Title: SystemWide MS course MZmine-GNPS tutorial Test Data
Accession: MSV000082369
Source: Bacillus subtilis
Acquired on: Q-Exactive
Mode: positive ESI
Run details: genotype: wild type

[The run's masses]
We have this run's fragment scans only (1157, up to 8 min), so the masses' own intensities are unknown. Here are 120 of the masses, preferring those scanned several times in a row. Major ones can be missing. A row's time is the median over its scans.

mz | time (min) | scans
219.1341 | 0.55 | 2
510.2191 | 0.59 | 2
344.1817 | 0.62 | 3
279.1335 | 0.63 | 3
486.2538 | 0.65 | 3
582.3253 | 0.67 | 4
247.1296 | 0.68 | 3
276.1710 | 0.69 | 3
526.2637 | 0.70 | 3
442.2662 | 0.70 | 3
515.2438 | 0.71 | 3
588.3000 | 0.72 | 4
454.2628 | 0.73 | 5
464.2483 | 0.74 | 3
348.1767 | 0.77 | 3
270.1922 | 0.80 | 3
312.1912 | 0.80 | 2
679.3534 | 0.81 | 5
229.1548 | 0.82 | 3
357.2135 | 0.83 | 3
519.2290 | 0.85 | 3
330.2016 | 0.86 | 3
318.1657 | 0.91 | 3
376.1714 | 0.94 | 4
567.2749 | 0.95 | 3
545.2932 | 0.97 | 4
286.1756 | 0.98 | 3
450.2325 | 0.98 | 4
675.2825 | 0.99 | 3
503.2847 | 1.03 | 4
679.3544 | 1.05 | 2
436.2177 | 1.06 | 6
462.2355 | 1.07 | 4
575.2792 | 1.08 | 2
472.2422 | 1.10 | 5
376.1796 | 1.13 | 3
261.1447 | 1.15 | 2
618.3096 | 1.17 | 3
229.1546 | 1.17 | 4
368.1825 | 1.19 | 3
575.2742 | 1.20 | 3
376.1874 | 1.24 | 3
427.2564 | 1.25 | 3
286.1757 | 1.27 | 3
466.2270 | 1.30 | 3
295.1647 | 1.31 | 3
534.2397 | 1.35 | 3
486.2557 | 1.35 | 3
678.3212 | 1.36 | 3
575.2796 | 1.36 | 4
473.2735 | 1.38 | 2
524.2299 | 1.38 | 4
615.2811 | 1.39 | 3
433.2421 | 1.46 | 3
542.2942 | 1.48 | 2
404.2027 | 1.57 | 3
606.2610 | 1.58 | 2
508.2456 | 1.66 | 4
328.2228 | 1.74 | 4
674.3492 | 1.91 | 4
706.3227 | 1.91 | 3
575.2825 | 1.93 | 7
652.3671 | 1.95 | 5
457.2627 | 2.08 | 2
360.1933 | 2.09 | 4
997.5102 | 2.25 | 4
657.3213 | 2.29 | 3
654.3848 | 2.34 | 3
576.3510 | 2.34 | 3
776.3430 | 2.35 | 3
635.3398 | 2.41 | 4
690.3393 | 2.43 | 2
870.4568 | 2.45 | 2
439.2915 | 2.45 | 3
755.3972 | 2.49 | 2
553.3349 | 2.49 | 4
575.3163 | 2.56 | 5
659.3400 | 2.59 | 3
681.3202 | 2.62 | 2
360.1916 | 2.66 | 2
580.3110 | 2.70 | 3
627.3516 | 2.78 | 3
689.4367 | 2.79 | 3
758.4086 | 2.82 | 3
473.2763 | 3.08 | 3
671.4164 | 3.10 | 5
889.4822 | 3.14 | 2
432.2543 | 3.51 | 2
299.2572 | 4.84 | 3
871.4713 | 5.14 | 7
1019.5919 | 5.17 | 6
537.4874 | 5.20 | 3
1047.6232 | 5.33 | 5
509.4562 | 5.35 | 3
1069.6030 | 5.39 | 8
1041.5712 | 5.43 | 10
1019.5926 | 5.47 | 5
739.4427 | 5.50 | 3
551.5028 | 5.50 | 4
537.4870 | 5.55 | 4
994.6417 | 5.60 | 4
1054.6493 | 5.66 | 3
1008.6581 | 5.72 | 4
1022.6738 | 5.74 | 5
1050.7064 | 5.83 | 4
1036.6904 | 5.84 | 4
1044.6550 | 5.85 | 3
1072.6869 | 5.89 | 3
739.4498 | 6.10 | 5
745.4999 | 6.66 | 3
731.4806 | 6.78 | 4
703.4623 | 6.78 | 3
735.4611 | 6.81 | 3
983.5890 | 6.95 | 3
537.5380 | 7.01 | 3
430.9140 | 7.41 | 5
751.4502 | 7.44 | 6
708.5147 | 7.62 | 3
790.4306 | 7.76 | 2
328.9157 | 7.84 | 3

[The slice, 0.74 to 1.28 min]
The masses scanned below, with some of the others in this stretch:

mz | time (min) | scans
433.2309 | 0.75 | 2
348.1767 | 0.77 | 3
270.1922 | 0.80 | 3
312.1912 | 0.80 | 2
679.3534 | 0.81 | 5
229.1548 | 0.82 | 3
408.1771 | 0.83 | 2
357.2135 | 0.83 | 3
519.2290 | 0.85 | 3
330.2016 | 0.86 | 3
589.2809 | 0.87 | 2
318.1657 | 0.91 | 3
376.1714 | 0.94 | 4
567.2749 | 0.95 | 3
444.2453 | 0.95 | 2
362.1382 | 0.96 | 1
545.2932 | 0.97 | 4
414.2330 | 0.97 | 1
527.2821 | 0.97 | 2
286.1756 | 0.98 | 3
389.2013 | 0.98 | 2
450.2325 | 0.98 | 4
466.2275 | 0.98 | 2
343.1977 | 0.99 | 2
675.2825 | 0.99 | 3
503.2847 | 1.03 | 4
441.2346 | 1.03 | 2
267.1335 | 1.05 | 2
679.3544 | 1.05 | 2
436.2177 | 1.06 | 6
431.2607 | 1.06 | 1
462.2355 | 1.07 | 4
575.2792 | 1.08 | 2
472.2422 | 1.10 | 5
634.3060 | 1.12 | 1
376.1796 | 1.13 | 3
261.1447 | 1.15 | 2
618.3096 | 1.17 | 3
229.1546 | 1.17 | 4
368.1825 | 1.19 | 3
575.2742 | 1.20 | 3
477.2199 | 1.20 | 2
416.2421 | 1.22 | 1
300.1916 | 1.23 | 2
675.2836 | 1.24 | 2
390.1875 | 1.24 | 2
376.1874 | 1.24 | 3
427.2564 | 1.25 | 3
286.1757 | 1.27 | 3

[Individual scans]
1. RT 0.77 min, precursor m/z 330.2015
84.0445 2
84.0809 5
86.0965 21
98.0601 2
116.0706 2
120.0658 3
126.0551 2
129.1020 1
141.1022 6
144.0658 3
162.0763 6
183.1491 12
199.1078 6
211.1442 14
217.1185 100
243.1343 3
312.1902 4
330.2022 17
Ion C15H28N3O5+, likely [M+H]+ of C15H27N3O5; structure open. Estimated probability 0.99. Class: Carboxylic acids and derivatives.
Annotated peaks:
  330.2022: C15H28N3O5+ precursor
  217.1185: C9H17N2O4+ (loss of C6H11NO)
  211.1442: C11H19N2O2+ (loss of C4H9NO3)
  199.1078: C9H15N2O3+ (loss of C6H13NO2)
  183.1491: C10H19N2O+ (loss of C5H9NO4)
  162.0763: C6H12NO4+ (loss of C9H16N2O)
  141.1022: C7H13N2O+ (loss of C8H15NO4)
  86.0965: C5H12N+
  84.0809: C5H10N+

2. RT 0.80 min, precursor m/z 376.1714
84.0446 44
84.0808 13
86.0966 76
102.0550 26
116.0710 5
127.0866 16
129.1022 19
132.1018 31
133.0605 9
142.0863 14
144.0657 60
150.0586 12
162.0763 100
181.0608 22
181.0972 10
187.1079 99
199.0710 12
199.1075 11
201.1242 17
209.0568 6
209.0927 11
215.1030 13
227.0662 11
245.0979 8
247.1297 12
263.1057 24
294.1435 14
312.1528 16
[M+H]+ of C15H25N3O8; a weak lead is Glu-Asp-Ile, CCC(C)C(NC(=O)C(CC(=O)O)NC(=O)C(N)CCC(=O)O)C(=O)O or something close to it. A better scan would help confirm this. Estimated probability 0.50.
Possible structures for C15H25N3O8 [M+H]+ (probability):
  Glu-Asp-Ile, CCC(C)C(NC(=O)C(CC(=O)O)NC(=O)C(N)CCC(=O)O)C(=O)O 23%
  Glu-Asp-Leu, CC(C)CC(NC(=O)C(CC(=O)O)NC(=O)C(N)CCC(=O)O)C(=O)O 4%
  something else 73%
Annotated peaks:
  247.1297: C10H19N2O5+ (loss of C5H7NO3)
  245.0979: C6H17N2O8+ (loss of C9H9N)
  227.0662: C9H11N2O5+ (loss of C6H15NO3)
  215.1030: C9H15N2O4+ (loss of C6H11NO4)
  209.0927: C10H13N2O3+ (loss of C5H13NO5)
  201.1242: C9H17N2O3+ (loss of C6H9NO5)
  199.1075: C9H15N2O3+ (loss of C6H11NO5)
  199.0710: C8H11N2O4+ (loss of C7H15NO4)
  187.1079: C8H15N2O3+ (loss of C7H11NO5)
  181.0972: C9H13N2O2+ (loss of C6H13NO6)
  181.0608: C8H9N2O3+ (loss of C7H17NO5)
  162.0763: C6H12NO4+
  144.0657: C6H10NO3+
  142.0863: C7H12NO2+
  133.0605: C4H9N2O3+
  132.1018: C6H14NO2+
  129.1022: C6H13N2O+
  127.0866: C6H11N2O+
  116.0710: C5H10NO2+
  102.0550: C4H8NO2+
  86.0966: C5H12N+
  84.0808: C5H10N+
  84.0446: C4H6NO+

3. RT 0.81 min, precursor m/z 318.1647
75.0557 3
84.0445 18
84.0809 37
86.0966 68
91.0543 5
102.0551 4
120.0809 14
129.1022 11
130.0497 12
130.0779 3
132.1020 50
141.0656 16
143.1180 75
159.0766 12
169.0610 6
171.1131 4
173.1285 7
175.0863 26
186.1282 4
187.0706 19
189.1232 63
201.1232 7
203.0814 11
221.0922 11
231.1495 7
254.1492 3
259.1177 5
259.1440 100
Ion C13H24N3O6+, likely [M+H]+ of C13H23N3O6; structure open. Estimated probability 0.99.
Possible structures for C13H23N3O6 [M+H]+ (probability):
  Glu-Gly-Ile, CCC(C)C(NC(=O)CNC(=O)C(N)CCC(=O)O)C(=O)O 6%
  Glu-Gly-Leu, CC(C)CC(NC(=O)CNC(=O)C(N)CCC(=O)O)C(=O)O 5%
  something else 89%
Annotated peaks:
  259.1177: C12H19O6+ (loss of CH5N3)
  221.0922: C11H13N2O3+
  203.0814: C11H11N2O2+
  201.1232: C9H17N2O3+ (loss of C4H7NO3)
  189.1232: C8H17N2O3+ (loss of C5H7NO3)
  187.0706: C7H11N2O4+ (loss of C6H13NO2)
  175.0863: C10H11N2O+
  173.1285: C8H17N2O2+ (loss of C5H7NO4)
  171.1131: C8H15N2O2+ (loss of C5H9NO4)
  169.0610: C7H9N2O3+ (loss of C6H15NO3)
  159.0766: C6H11N2O3+ (loss of C7H13NO3)
  143.1180: C7H15N2O+ (loss of C6H9NO5)
  141.0656: C6H9N2O2+ (loss of C7H15NO4)
  132.1020: C6H14NO2+ (loss of C7H10N2O4)
  130.0497: C5H8NO3+ (loss of C8H16N2O3)
  129.1022: C6H13N2O+ (loss of C7H11NO5)
  120.0809: C8H10N+ (loss of C5H14N2O6)
  91.0543: C7H7+
  86.0966: C5H12N+
  84.0809: C5H10N+
  84.0445: C4H6NO+

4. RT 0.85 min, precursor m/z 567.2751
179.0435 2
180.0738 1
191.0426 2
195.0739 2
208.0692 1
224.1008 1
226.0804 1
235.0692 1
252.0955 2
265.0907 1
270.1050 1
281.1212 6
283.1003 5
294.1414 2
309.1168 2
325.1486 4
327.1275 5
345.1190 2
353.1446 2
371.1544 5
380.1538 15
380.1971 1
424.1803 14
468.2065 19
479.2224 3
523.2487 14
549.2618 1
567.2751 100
Ion C23H40N6NaO9+, likely [M+Na]+ of C23H40N6O9; structure open. Estimated probability 0.83.
Possible structures for C23H40N6O9 [M+Na]+ (probability):
  CC(C)C(NC(=O)C1CCCN1C(=O)C(NC(=O)C(CCC(N)=O)NC(=O)C(N)C(C)O)C(C)O)C(=O)O (in silico) 18%
  something else 82%
Annotated peaks:
  567.2751: C23H40N6NaO9+ precursor
  523.2487: C21H36N6NaO8+ (loss of C2H4O)
  479.2224: C19H32N6NaO7+ (loss of C4H8O2)
  468.2065: C18H31N5NaO8+ (loss of C5H9NO)
  424.1803: C16H27N5NaO7+ (loss of C7H13NO2)
  380.1538: C14H23N5NaO6+ (loss of C9H17NO3)
  371.1544: C13H24N4NaO7+ (loss of C10H16N2O2)
  345.1190: C15H21O9+
  327.1275: C11H20N4NaO6+
  265.0907: C9H14N4NaO4+
  252.0955: C9H15N3NaO4+
  235.0692: C9H12N2NaO4+
  224.1008: C8H15N3NaO3+
  208.0692: C7H11N3NaO3+
  195.0739: C7H12N2NaO3+
  191.0426: C7H8N2NaO3+
  179.0435: C6H8N2NaO3+

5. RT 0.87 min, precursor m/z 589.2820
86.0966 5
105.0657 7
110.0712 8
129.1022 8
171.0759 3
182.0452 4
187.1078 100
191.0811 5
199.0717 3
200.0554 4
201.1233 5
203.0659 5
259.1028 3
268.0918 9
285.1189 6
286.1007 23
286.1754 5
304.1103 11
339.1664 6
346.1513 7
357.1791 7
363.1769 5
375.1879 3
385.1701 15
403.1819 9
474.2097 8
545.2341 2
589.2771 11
Ion C24H41N6O11+, likely [M+H]+ of C24H40N6O11; structure open. A better scan would help confirm this. Estimated probability 0.74.
Annotated peaks:
  589.2771: C24H41N6O11+ precursor
  403.1819: C16H27N4O8+ (loss of C8H14N2O3)
  385.1701: C15H29O11+
  304.1103: C6H18N5O9+
  286.1754: C13H24N3O4+
  203.0659: C7H11N2O5+
  201.1233: C9H17N2O3+
  200.0554: C8H10NO5+
  191.0811: C10H11N2O2+
  187.1078: C8H15N2O3+
  129.1022: C6H13N2O+
  110.0712: C5H8N3+
  105.0657: C3H9N2O2+
  86.0966: C5H12N+

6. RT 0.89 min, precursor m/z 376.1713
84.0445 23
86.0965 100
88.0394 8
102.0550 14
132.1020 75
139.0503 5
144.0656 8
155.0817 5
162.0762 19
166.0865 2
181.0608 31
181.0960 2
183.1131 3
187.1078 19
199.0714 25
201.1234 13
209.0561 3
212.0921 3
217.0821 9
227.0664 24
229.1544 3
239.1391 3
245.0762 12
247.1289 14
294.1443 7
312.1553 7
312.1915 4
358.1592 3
[M+H]+ of C15H25N3O8; a weak lead is Glu-Asp-Ile, CCC(C)C(NC(=O)C(CC(=O)O)NC(=O)C(N)CCC(=O)O)C(=O)O or something close to it. Estimated probability 0.52. Class: Polypeptides.
Possible structures for C15H25N3O8 [M+H]+ (probability):
  Glu-Asp-Ile, CCC(C)C(NC(=O)C(CC(=O)O)NC(=O)C(N)CCC(=O)O)C(=O)O 28%
  Glu-Asp-Leu, CC(C)CC(NC(=O)C(CC(=O)O)NC(=O)C(N)CCC(=O)O)C(=O)O 5%
  something else 67%
Annotated peaks:
  312.1553: C14H22N3O5+ (loss of CH2O2 + H2O)
  294.1443: C14H20N3O4+
  247.1289: C10H19N2O5+ (loss of C5H7NO3)
  245.0762: C9H13N2O6+ (loss of C6H13NO2)
  227.0664: C9H11N2O5+ (loss of C6H15NO3)
  217.0821: C8H13N2O5+ (loss of C7H13NO3)
  201.1234: C9H17N2O3+ (loss of C6H9NO5)
  199.0714: C8H11N2O4+ (loss of C7H15NO4)
  187.1078: C8H15N2O3+ (loss of C7H11NO5)
  181.0608: C8H9N2O3+ (loss of C7H17NO5)
  162.0762: C6H12NO4+
  155.0817: C7H11N2O2+
  144.0656: C6H10NO3+
  139.0503: C6H7N2O2+
  132.1020: C6H14NO2+
  102.0550: C4H8NO2+
  88.0394: C3H6NO2+
  86.0965: C5H12N+
  84.0445: C4H6NO+

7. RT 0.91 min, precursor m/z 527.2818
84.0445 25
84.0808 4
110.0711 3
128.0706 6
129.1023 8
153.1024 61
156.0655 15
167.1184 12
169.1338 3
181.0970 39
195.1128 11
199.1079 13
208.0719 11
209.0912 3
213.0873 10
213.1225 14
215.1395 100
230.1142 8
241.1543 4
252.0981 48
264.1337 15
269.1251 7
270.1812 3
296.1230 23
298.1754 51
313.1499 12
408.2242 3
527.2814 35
Tentative composition C23H39N6O8+. Estimated probability 0.56.
Annotated peaks:
  527.2814: C23H39N6O8+ precursor
  313.1499: C13H21N4O5+
  298.1754: C14H24N3O4+
  269.1251: C11H17N4O4+
  264.1337: C13H18N3O3+
  252.0981: C11H14N3O4+
  241.1543: C12H21N2O3+
  230.1142: C9H16N3O4+
  215.1395: C10H19N2O3+
  213.0873: C9H13N2O4+
  208.0719: C9H10N3O3+
  199.1079: C9H15N2O3+
  195.1128: C10H15N2O2+
  181.0970: C9H13N2O2+
  167.1184: C9H15N2O+
  156.0655: C7H10NO3+
  153.1024: C8H13N2O+
  129.1023: C6H13N2O+
  128.0706: C6H10NO2+
  84.0808: C5H10N+
  84.0445: C4H6NO+

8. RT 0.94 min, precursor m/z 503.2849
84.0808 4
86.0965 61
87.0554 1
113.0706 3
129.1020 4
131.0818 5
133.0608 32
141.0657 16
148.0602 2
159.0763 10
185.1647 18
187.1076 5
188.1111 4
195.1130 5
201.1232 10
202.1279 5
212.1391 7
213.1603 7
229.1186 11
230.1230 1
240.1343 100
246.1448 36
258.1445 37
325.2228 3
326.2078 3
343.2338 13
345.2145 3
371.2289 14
Ion C21H39N6O8+, likely [M+H]+ of C21H38N6O8; structure open. Estimated probability 0.83.
Annotated peaks:
  371.2289: C17H31N4O5+ (loss of C4H8N2O3)
  343.2338: C16H31N4O4+ (loss of C5H8N2O4)
  258.1445: C11H20N3O4+
  246.1448: C10H20N3O4+
  240.1343: C11H18N3O3+
  229.1186: C10H17N2O4+
  213.1603: C11H21N2O2+
  212.1391: C10H18N3O2+
  201.1232: C9H17N2O3+
  195.1130: C10H15N2O2+
  187.1076: C8H15N2O3+
  185.1647: C10H21N2O+
  159.0763: C6H11N2O3+
  141.0657: C6H9N2O2+
  133.0608: C4H9N2O3+
  131.0818: C5H11N2O2+
  86.0965: C5H12N+

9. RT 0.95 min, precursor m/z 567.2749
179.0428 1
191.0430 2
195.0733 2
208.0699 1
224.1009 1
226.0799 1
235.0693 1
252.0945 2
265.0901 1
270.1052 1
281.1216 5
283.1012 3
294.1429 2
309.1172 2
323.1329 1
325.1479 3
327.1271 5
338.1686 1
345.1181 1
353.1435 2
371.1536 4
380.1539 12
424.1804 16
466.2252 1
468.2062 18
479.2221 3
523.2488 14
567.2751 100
Ion C23H40N6NaO9+, likely [M+Na]+ of C23H40N6O9; structure open. Estimated probability 0.83.
Possible structures for C23H40N6O9 [M+Na]+ (probability):
  CC(C)C(NC(=O)C1CCCN1C(=O)C(NC(=O)C(CCC(N)=O)NC(=O)C(N)C(C)O)C(C)O)C(=O)O (in silico) 18%
  something else 82%
Annotated peaks:
  567.2751: C23H40N6NaO9+ precursor
  523.2488: C21H36N6NaO8+ (loss of C2H4O)
  479.2221: C19H32N6NaO7+ (loss of C4H8O2)
  468.2062: C18H31N5NaO8+ (loss of C5H9NO)
  424.1804: C16H27N5NaO7+ (loss of C7H13NO2)
  380.1539: C14H23N5NaO6+ (loss of C9H17NO3)
  353.1435: C13H22N4NaO6+
  294.1429: C12H21N3NaO4+
  283.1012: C9H16N4NaO5+
  252.0945: C6H14N5O6+
  235.0693: C9H12N2NaO4+
  226.0799: C7H13N3NaO4+
  224.1009: C8H15N3NaO3+
  208.0699: C7H11N3NaO3+
  191.0430: C7H8N2NaO3+
  179.0428: C6H8N2NaO3+

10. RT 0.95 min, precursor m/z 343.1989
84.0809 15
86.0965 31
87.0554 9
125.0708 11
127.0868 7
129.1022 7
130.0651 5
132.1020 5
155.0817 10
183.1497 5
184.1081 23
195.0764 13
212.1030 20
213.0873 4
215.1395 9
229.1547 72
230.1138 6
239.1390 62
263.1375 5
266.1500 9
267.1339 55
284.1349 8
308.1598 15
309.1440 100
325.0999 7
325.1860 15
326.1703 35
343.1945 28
Tentative composition C15H27N4O5+. Estimated probability 0.77.
Annotated peaks:
  343.1945: C15H27N4O5+ precursor
  326.1703: C15H24N3O5+ (loss of NH3)
  325.1860: C15H25N4O4+ (loss of H2O)
  308.1598: C15H22N3O4+ (loss of H2O + NH3)
  267.1339: C13H19N2O4+ (loss of C2H8N2O)
  266.1500: C13H20N3O3+ (loss of C2H7NO2)
  239.1390: C12H19N2O3+ (loss of C3H8N2O2)
  230.1138: C9H16N3O4+ (loss of C6H11NO)
  229.1547: C11H21N2O3+ (loss of C4H6N2O2)
  215.1395: C10H19N2O3+ (loss of C5H8N2O2)
  213.0873: C9H13N2O4+ (loss of C6H14N2O)
  212.1030: C9H14N3O3+ (loss of C6H13NO2)
  195.0764: C9H11N2O3+ (loss of C6H16N2O2)
  184.1081: C8H14N3O2+ (loss of C7H13NO3)
  183.1497: C10H19N2O+ (loss of C5H8N2O4)
  155.0817: C7H11N2O2+ (loss of C8H16N2O3)
  132.1020: C6H14NO2+
  130.0651: C9H8N+
  129.1022: C6H13N2O+
  127.0868: C6H11N2O+
  125.0708: C6H9N2O+
  87.0554: C3H7N2O+
  86.0965: C5H12N+
  84.0809: C5H10N+

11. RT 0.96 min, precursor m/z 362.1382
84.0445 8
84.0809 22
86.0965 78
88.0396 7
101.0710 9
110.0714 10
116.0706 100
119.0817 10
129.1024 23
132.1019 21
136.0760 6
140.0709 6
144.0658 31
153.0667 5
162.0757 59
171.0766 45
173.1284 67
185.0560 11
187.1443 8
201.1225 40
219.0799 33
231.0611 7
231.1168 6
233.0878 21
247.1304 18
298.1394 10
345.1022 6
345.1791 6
Tentative composition C14H24N3O6S+. Estimated probability 0.59.
Possible structures for C14H23N3O6S [M+H]+ (probability):
  Asp-Met-Pro, CSCCC(NC(=O)C(N)CC(=O)O)C(=O)N1CCCC1C(=O)O 14%
  something else 86%
Annotated peaks:
  298.1394: C13H20N3O5+ (loss of CH4OS)
  233.0878: C13H15NOS+•
  231.1168: C10H19N2O2S+ (loss of C4H5NO4)
  231.0611: C8H11N2O6+ (loss of C6H13NS)
  219.0799: C8H15N2O3S+ (loss of C6H9NO3)
  187.1443: C9H19N2O2+ (loss of C5H5NO4S)
  185.0560: C7H9N2O4+ (loss of C7H15NO2S)
  173.1284: C8H17N2O2+ (loss of C6H7NO4S)
  171.0766: C7H11N2O3+ (loss of C7H13NO3S)
  162.0757: C6H12NO4+
  153.0667: C7H9N2O2+
  144.0658: C6H10NO3+
  140.0709: C7H10NO2+
  136.0760: C8H10NO+
  132.1019: C6H14NO2+
  129.1024: C6H13N2O+
  119.0817: C4H11N2O2+
  116.0706: C5H10NO2+
  110.0714: C5H8N3+
  101.0710: C4H9N2O+
  88.0396: C3H6NO2+
  86.0965: C5H12N+
  84.0809: C5H10N+
  84.0445: C4H6NO+

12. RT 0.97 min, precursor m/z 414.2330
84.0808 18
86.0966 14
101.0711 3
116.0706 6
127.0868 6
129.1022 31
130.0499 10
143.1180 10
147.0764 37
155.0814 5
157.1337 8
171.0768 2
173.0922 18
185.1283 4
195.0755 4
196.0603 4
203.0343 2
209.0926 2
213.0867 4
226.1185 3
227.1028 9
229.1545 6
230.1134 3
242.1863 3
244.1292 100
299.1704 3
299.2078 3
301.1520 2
Low-mass fragments fit 173.0922 C7H13N2O3+, 157.1337 C8H17N2O+, 147.0764 C5H11N2O3+, 143.1180 C7H15N2O+, 130.0499 C5H8NO3+, 129.1022 C6H13N2O+, 127.0868 C6H11N2O+, 116.0706 C5H10NO2+, 86.0966 C5H12N+, 84.0808 C5H10N+. No confident formula. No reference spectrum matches.

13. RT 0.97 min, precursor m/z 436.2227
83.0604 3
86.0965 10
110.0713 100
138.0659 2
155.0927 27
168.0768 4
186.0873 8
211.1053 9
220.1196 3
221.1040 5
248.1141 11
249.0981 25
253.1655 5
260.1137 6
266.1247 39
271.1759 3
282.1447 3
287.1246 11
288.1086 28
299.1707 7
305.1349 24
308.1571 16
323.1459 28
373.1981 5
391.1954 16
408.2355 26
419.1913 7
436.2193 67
Low-mass fragments fit 155.0927 C6H11N4O+, 110.0713 C5H8N3+, 86.0965 C5H12N+. No confident formula. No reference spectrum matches.

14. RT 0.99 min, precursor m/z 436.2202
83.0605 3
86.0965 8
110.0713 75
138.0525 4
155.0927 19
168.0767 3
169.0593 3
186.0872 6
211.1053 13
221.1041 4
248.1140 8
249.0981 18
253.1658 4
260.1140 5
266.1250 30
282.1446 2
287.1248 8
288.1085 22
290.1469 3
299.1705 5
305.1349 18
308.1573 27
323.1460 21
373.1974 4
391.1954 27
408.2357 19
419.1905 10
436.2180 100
Low-mass fragments fit 155.0927 C6H11N4O+, 110.0713 C5H8N3+, 86.0965 C5H12N+. No confident formula. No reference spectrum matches.

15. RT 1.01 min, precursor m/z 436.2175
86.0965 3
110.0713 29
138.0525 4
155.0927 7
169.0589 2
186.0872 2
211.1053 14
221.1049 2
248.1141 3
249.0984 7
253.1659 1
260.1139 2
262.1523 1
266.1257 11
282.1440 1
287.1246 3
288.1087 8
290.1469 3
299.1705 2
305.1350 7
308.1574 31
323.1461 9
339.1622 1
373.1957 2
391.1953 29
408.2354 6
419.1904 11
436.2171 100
Tentative composition C18H31N5NaO6+. A better scan would help confirm this. Estimated probability 0.65.
Annotated peaks:
  436.2171: C18H31N5NaO6+ precursor
  419.1904: C18H28N4NaO6+ (loss of NH3)
  391.1953: C17H28N4NaO5+ (loss of CH3NO)
  323.1461: C15H24NaO6+ (loss of C3H7N5)
  288.1087: C13H17N2NaO4+•
  266.1257: C11H16N5O3+ (loss of C7H15NaO3)
  262.1523: C12H21N3NaO2+ (loss of C6H10N2O4)
  260.1139: C11H18NO6+ (loss of C7H13N4Na)
  253.1659: C12H21N4O2+ (loss of C6H10NNaO4)
  249.0984: C11H13N4O3+
  248.1141: C11H14N5O2+
  211.1053: C8H16N2NaO3+
  186.0872: C7H12N3O3+
  169.0589: C5H10N2NaO3+
  155.0927: C6H11N4O+
  138.0525: C5H9NNaO2+
  110.0713: C5H8N3+
  86.0965: C5H12N+

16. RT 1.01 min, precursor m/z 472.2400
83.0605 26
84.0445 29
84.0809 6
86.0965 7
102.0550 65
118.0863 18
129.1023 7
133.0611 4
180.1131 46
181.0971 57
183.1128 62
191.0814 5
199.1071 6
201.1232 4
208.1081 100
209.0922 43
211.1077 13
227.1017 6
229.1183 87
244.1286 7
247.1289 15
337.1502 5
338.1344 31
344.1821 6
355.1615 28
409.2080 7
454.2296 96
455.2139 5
Ion C20H34N5O8+, likely [M+H]+ of C20H33N5O8; structure open. Estimated probability 0.72.
Possible structures for C20H33N5O8 [M+H]+ (probability):
  CC(C)C(NC(=O)C(CCC(=O)O)NC(=O)C1CCCN1C(=O)C(N)CCC(N)=O)C(=O)O (in silico) 13%
  CC(C)C(NC(=O)C(CCC(=O)O)NC(=O)C(CCC(N)=O)NC(=O)C1CCCN1)C(=O)O (in silico) 3%
  something else 84%
Annotated peaks:
  455.2139: C20H31N4O8+ (loss of NH3)
  454.2296: C20H32N5O7+ (loss of H2O)
  409.2080: C19H29N4O6+ (loss of CH5NO2)
  355.1615: C15H23N4O6+ (loss of C5H11NO2)
  344.1821: C15H26N3O6+ (loss of C5H8N2O2)
  338.1344: C15H20N3O6+ (loss of C5H14N2O2)
  337.1502: C15H21N4O5+ (loss of C5H13NO3)
  247.1289: C10H19N2O5+
  244.1286: C10H18N3O4+
  229.1183: C10H17N2O4+
  211.1077: C10H15N2O3+
  209.0922: C10H13N2O3+
  208.1081: C10H14N3O2+
  201.1232: C9H17N2O3+
  199.1071: C9H15N2O3+
  191.0814: C10H11N2O2+
  183.1128: C9H15N2O2+
  181.0971: C9H13N2O2+
  180.1131: C9H14N3O+
  133.0611: C4H9N2O3+
  129.1023: C6H13N2O+
  118.0863: C5H12NO2+
  102.0550: C4H8NO2+
  86.0965: C5H12N+
  84.0809: C5H10N+
  84.0445: C4H6NO+
  83.0605: C4H7N2+

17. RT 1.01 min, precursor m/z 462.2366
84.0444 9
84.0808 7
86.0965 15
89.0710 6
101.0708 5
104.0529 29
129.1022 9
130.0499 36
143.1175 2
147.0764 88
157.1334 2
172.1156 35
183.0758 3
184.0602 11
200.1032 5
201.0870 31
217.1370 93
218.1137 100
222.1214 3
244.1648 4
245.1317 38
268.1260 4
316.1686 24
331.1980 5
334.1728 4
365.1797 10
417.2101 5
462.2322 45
Ion C19H36N5O6S+, likely [M+H]+ of C19H35N5O6S; structure open. Estimated probability 0.72.
Annotated peaks:
  331.1980: C14H27N4O5+ (loss of C5H9NOS)
  316.1686: C14H26N3O3S+ (loss of C5H10N2O3)
  218.1137: C8H16N3O4+
  217.1370: C10H21N2OS+
  201.0870: C8H13N2O4+
  200.1032: C8H14N3O3+
  184.0602: C8H10NO4+
  172.1156: C9H18NS+
  147.0764: C5H11N2O3+
  130.0499: C5H8NO3+
  129.1022: C6H13N2O+
  104.0529: C4H10NS+
  101.0708: C4H9N2O+
  89.0710: C3H9N2O+
  86.0965: C5H12N+
  84.0808: C5H10N+
  84.0444: C4H6NO+

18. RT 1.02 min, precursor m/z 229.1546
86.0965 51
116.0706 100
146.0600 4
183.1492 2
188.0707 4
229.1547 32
[M+H]+ of C11H20N2O3; a weak lead is H-Ile-Pro-OH, CCC(C)C(N)C(=O)N1CCCC1C(=O)O or something close to it. Estimated probability 0.54. Class: Carboxylic acids and derivatives.
Possible structures for C11H20N2O3 [M+H]+ (probability):
  H-Ile-Pro-OH, CCC(C)C(N)C(=O)N1CCCC1C(=O)O 40%
  Leucylproline, CC(C)CC(N)C(=O)N1CCCC1C(=O)O 15%
  something else 45%
Annotated peaks:
  229.1547: C11H21N2O3+ precursor
  116.0706: C5H10NO2+ (loss of C6H11NO)
  86.0965: C5H12N+ (loss of C6H9NO3)

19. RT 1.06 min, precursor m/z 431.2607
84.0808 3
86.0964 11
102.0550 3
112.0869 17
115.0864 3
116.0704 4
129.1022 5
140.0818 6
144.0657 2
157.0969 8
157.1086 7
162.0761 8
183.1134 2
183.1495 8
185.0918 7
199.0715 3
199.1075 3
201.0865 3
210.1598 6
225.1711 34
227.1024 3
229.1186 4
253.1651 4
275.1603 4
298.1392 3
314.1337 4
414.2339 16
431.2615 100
Tentative composition C18H35N6O6+. Estimated probability 0.79.
Annotated peaks:
  431.2615: C18H35N6O6+ precursor
  414.2339: C18H32N5O6+ (loss of NH3)
  298.1392: C13H20N3O5+ (loss of C5H15N3O)
  275.1603: C12H23N2O5+ (loss of C6H12N4O)
  229.1186: C10H17N2O4+
  227.1024: C10H15N2O4+
  225.1711: C11H21N4O+
  210.1598: C11H20N3O+
  201.0865: C8H13N2O4+
  199.1075: C9H15N2O3+
  199.0715: C8H11N2O4+
  185.0918: C8H13N2O3+
  183.1495: C10H19N2O+
  183.1134: C9H15N2O2+
  162.0761: C6H12NO4+
  157.1086: C6H13N4O+
  157.0969: C7H13N2O2+
  144.0657: C6H10NO3+
  140.0818: C6H10N3O+
  129.1022: C6H13N2O+
  116.0704: C5H10NO2+
  115.0864: C5H11N2O+
  112.0869: C5H10N3+
  102.0550: C4H8NO2+
  86.0964: C5H12N+
  84.0808: C5H10N+

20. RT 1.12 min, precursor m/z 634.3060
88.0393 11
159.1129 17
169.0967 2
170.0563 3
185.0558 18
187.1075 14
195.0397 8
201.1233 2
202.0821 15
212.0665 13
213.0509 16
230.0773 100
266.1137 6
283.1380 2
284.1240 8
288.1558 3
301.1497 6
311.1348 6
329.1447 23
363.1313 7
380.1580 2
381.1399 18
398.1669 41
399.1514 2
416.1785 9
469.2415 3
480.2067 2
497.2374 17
Low-mass fragments fit 159.1129 C7H15N2O2+, 88.0393 C3H6NO2+. No confident formula. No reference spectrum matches.

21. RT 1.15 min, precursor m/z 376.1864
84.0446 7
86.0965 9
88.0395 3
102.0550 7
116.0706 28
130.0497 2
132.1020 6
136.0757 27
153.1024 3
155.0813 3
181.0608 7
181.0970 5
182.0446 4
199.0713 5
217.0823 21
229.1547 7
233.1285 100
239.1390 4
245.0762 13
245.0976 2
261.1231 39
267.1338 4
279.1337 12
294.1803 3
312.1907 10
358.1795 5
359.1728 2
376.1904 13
[M+H]+ of C19H25N3O5; a weak lead is Pro-Tyr-Pro, O=C(NC(Cc1ccc(O)cc1)C(=O)N1CCCC1C(=O)O)C1CCCN1 or something close to it. Estimated probability 0.68.
Annotated peaks:
  376.1904: C19H26N3O5+ precursor
  279.1337: C14H19N2O4+ (loss of C5H7NO)
  261.1231: C14H17N2O3+ (loss of C5H9NO2)
  233.1285: C13H17N2O2+ (loss of C6H9NO3)
  229.1547: C11H21N2O3+ (loss of C8H5NO2)
  217.0823: C8H13N2O5+ (loss of C11H13N)
  199.0713: C8H11N2O4+ (loss of C11H15NO)
  182.0446: C8H8NO4+ (loss of C11H18N2O)
  181.0970: C9H13N2O2+ (loss of C10H13NO3)
  181.0608: C8H9N2O3+ (loss of C11H17NO2)
  136.0757: C8H10NO+
  132.1020: C6H14NO2+
  116.0706: C5H10NO2+
  102.0550: C4H8NO2+
  86.0965: C5H12N+
  84.0446: C4H6NO+

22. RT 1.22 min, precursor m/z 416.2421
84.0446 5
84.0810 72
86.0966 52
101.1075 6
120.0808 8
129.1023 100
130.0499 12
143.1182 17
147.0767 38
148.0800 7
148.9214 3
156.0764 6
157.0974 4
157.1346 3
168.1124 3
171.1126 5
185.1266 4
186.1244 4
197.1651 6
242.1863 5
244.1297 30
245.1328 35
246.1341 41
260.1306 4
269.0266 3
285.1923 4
Low-mass fragments fit 156.0764 C6H10N3O2+, 147.0767 C5H11N2O3+, 143.1182 C7H15N2O+, 130.0499 C5H8NO3+, 129.1023 C6H13N2O+, 120.0808 C8H10N+, 101.1075 C5H13N2+, 86.0966 C5H12N+, 84.0810 C5H10N+, 84.0446 C4H6NO+. No confident formula. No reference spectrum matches.

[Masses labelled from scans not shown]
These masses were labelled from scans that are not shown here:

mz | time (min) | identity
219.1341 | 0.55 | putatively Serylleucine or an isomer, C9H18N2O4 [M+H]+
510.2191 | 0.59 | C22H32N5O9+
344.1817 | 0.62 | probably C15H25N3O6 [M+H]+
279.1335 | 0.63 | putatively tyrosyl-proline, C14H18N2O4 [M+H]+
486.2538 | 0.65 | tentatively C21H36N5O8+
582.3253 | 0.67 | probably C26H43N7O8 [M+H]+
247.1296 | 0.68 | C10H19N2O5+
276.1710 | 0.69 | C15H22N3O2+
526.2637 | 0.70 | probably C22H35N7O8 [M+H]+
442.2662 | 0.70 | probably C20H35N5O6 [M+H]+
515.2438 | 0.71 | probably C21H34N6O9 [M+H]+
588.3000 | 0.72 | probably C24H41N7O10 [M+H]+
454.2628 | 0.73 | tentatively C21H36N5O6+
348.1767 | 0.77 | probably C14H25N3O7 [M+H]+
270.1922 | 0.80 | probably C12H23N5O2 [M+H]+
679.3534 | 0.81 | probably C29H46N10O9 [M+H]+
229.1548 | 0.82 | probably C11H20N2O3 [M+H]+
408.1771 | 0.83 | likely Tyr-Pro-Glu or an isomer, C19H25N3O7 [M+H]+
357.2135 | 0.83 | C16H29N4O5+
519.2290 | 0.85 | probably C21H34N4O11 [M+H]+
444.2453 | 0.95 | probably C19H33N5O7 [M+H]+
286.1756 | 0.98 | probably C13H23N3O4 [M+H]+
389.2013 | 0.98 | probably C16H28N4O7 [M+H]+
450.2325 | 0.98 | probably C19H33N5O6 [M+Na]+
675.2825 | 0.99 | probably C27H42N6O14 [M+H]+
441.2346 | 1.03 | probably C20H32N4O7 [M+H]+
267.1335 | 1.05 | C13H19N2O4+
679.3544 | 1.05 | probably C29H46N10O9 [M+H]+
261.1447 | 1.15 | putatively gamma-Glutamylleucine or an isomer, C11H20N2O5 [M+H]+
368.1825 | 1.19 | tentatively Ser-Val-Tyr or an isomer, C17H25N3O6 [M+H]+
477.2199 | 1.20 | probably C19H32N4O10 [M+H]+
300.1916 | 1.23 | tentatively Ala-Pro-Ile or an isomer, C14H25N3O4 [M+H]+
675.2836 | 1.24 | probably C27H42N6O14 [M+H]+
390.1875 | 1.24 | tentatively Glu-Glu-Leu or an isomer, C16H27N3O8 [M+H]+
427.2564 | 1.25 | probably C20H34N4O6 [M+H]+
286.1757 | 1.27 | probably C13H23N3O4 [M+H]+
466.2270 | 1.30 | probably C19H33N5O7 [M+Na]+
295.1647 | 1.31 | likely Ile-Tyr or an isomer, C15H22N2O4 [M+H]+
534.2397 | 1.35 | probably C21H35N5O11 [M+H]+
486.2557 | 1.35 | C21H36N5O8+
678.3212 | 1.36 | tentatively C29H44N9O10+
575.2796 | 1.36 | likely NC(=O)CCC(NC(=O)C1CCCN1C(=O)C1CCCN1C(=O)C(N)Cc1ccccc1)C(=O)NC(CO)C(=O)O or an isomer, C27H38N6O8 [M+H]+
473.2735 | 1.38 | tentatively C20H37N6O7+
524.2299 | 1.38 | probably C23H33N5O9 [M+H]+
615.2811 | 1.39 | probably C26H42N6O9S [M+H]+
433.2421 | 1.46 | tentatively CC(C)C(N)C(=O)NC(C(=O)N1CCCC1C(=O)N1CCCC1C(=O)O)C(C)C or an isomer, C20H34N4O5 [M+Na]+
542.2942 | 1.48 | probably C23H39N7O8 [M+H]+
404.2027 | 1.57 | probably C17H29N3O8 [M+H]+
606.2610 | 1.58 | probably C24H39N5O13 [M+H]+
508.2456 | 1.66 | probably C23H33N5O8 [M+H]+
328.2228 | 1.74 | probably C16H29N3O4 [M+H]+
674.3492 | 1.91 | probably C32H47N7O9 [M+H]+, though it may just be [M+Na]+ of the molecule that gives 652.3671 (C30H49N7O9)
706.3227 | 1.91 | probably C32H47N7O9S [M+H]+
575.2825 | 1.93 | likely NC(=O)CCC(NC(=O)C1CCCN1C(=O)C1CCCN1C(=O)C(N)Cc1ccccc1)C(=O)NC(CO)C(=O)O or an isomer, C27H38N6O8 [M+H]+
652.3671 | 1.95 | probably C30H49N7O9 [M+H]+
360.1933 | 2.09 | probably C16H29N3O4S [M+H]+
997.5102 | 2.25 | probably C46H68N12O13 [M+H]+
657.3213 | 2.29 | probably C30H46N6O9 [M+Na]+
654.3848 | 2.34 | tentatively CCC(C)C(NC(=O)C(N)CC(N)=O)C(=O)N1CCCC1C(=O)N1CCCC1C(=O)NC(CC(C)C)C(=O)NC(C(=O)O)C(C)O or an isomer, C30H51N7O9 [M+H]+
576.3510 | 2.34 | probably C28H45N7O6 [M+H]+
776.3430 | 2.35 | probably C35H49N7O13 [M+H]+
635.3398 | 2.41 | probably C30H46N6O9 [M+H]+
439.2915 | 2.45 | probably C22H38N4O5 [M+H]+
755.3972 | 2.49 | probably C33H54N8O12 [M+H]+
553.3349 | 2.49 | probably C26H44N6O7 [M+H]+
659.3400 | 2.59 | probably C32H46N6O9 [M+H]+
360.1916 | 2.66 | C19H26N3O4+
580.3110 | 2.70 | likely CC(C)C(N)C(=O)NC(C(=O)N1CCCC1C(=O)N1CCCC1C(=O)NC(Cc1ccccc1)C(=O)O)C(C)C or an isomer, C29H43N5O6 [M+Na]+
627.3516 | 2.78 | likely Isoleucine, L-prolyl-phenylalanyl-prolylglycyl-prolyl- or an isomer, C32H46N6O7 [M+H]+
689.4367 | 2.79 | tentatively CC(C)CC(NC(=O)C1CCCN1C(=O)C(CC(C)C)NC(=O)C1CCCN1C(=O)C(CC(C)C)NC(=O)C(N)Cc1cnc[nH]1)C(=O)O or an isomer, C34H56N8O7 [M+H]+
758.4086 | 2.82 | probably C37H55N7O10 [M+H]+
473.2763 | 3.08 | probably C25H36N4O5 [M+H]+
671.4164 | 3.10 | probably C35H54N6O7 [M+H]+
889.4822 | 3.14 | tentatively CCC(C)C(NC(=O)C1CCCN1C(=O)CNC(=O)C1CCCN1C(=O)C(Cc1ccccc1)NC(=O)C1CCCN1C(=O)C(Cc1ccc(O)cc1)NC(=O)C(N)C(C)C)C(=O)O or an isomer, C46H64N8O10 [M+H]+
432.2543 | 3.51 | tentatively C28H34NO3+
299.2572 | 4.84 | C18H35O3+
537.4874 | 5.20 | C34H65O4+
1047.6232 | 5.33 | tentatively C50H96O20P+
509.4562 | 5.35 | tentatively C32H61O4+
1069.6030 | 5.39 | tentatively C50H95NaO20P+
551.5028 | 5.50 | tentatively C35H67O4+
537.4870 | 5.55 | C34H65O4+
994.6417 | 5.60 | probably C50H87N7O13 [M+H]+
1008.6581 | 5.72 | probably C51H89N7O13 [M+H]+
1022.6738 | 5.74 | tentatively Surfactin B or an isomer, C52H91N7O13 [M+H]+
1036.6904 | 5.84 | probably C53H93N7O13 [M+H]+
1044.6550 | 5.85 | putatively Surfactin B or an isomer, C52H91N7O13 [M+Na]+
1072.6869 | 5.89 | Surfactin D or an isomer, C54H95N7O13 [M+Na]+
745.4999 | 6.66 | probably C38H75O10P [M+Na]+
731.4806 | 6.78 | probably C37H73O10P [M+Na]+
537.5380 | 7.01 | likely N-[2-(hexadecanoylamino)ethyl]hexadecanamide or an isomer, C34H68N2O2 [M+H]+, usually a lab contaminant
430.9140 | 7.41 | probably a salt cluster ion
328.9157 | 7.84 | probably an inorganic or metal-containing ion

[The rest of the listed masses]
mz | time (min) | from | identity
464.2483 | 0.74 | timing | probably [M+Na]+ of the molecule that gives 442.2662 (C20H35N5O6)
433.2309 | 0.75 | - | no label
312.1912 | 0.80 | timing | probably [M+H-H2O]+ of the molecule that gives 330.2016 (C15H27N3O5)
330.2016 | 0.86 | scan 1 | probably C15H27N3O5 [M+H]+
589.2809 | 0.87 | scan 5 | probably C24H40N6O11 [M+H]+
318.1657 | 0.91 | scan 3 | probably C13H23N3O6 [M+H]+
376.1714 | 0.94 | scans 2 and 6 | tentatively Glu-Asp-Ile or an isomer, C15H25N3O8 [M+H]+
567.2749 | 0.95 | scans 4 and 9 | probably C23H40N6O9 [M+Na]+
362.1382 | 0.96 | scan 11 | tentatively C14H24N3O6S+
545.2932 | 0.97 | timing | probably [M+H]+ of the molecule that gives 567.2749 (C23H40N6O9)
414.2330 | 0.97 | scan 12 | no label
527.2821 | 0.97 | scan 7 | tentatively C23H39N6O8+
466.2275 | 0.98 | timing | probably [M+Na]+ of the molecule that gives 444.2453 (C19H33N5O7)
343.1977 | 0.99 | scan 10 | tentatively C15H27N4O5+
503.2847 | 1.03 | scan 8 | probably C21H38N6O8 [M+H]+
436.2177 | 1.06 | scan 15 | tentatively C18H31N5NaO6+
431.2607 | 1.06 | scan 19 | tentatively C18H35N6O6+
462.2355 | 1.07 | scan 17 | probably C19H35N5O6S [M+H]+
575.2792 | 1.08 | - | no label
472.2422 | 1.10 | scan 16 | probably C20H33N5O8 [M+H]+
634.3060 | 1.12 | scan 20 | no label
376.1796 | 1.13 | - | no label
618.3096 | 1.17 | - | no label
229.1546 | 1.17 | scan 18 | tentatively H-Ile-Pro-OH or an isomer, C11H20N2O3 [M+H]+
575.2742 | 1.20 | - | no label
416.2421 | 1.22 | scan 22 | no label
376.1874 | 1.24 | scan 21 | tentatively Pro-Tyr-Pro or an isomer, C19H25N3O5 [M+H]+
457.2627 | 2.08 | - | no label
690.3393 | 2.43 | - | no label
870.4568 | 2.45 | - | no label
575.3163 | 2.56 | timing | probably [M+Na]+ of the molecule that gives 553.3349 (C26H44N6O7)
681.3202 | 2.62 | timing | probably [M+Na]+ of the molecule that gives 659.3400 (C32H46N6O9)
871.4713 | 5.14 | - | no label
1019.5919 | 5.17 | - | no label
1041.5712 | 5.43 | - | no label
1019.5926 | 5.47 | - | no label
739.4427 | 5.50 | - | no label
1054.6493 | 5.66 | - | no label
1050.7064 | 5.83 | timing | probably [M+H]+ of the molecule that gives 1072.6869 (Surfactin D or an isomer)
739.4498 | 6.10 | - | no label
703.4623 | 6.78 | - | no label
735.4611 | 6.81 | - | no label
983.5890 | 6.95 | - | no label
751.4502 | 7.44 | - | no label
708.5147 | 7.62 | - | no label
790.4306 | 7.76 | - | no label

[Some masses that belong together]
- At 0.70 min, 2 masses probably come from one molecule, C20H35N5O6: 442.2662 [M+H]+ and 464.2483 [M+Na]+.
- At 0.86 min, 2 masses probably come from one molecule, C15H27N3O5: 330.2016 [M+H]+ and 312.1912 [M+H-H2O]+.
- At 0.95 min, 2 masses probably come from one molecule, C23H40N6O9: 567.2749 [M+Na]+ and 545.2932 [M+H]+.
- At 0.95 min, 2 masses probably come from one molecule, C19H33N5O7: 444.2453 [M+H]+ and 466.2275 [M+Na]+.
- At 2.49 min, 2 masses probably come from one molecule, C26H44N6O7: 553.3349 [M+H]+ and 575.3163 [M+Na]+.
- At 2.59 min, 2 masses probably come from one molecule, C32H46N6O9: 659.3400 [M+H]+ and 681.3202 [M+Na]+.
- At 5.89 min, 2 masses probably come from one molecule, Surfactin D or an isomer (C54H95N7O13): 1072.6869 [M+Na]+ and 1050.7064 [M+H]+.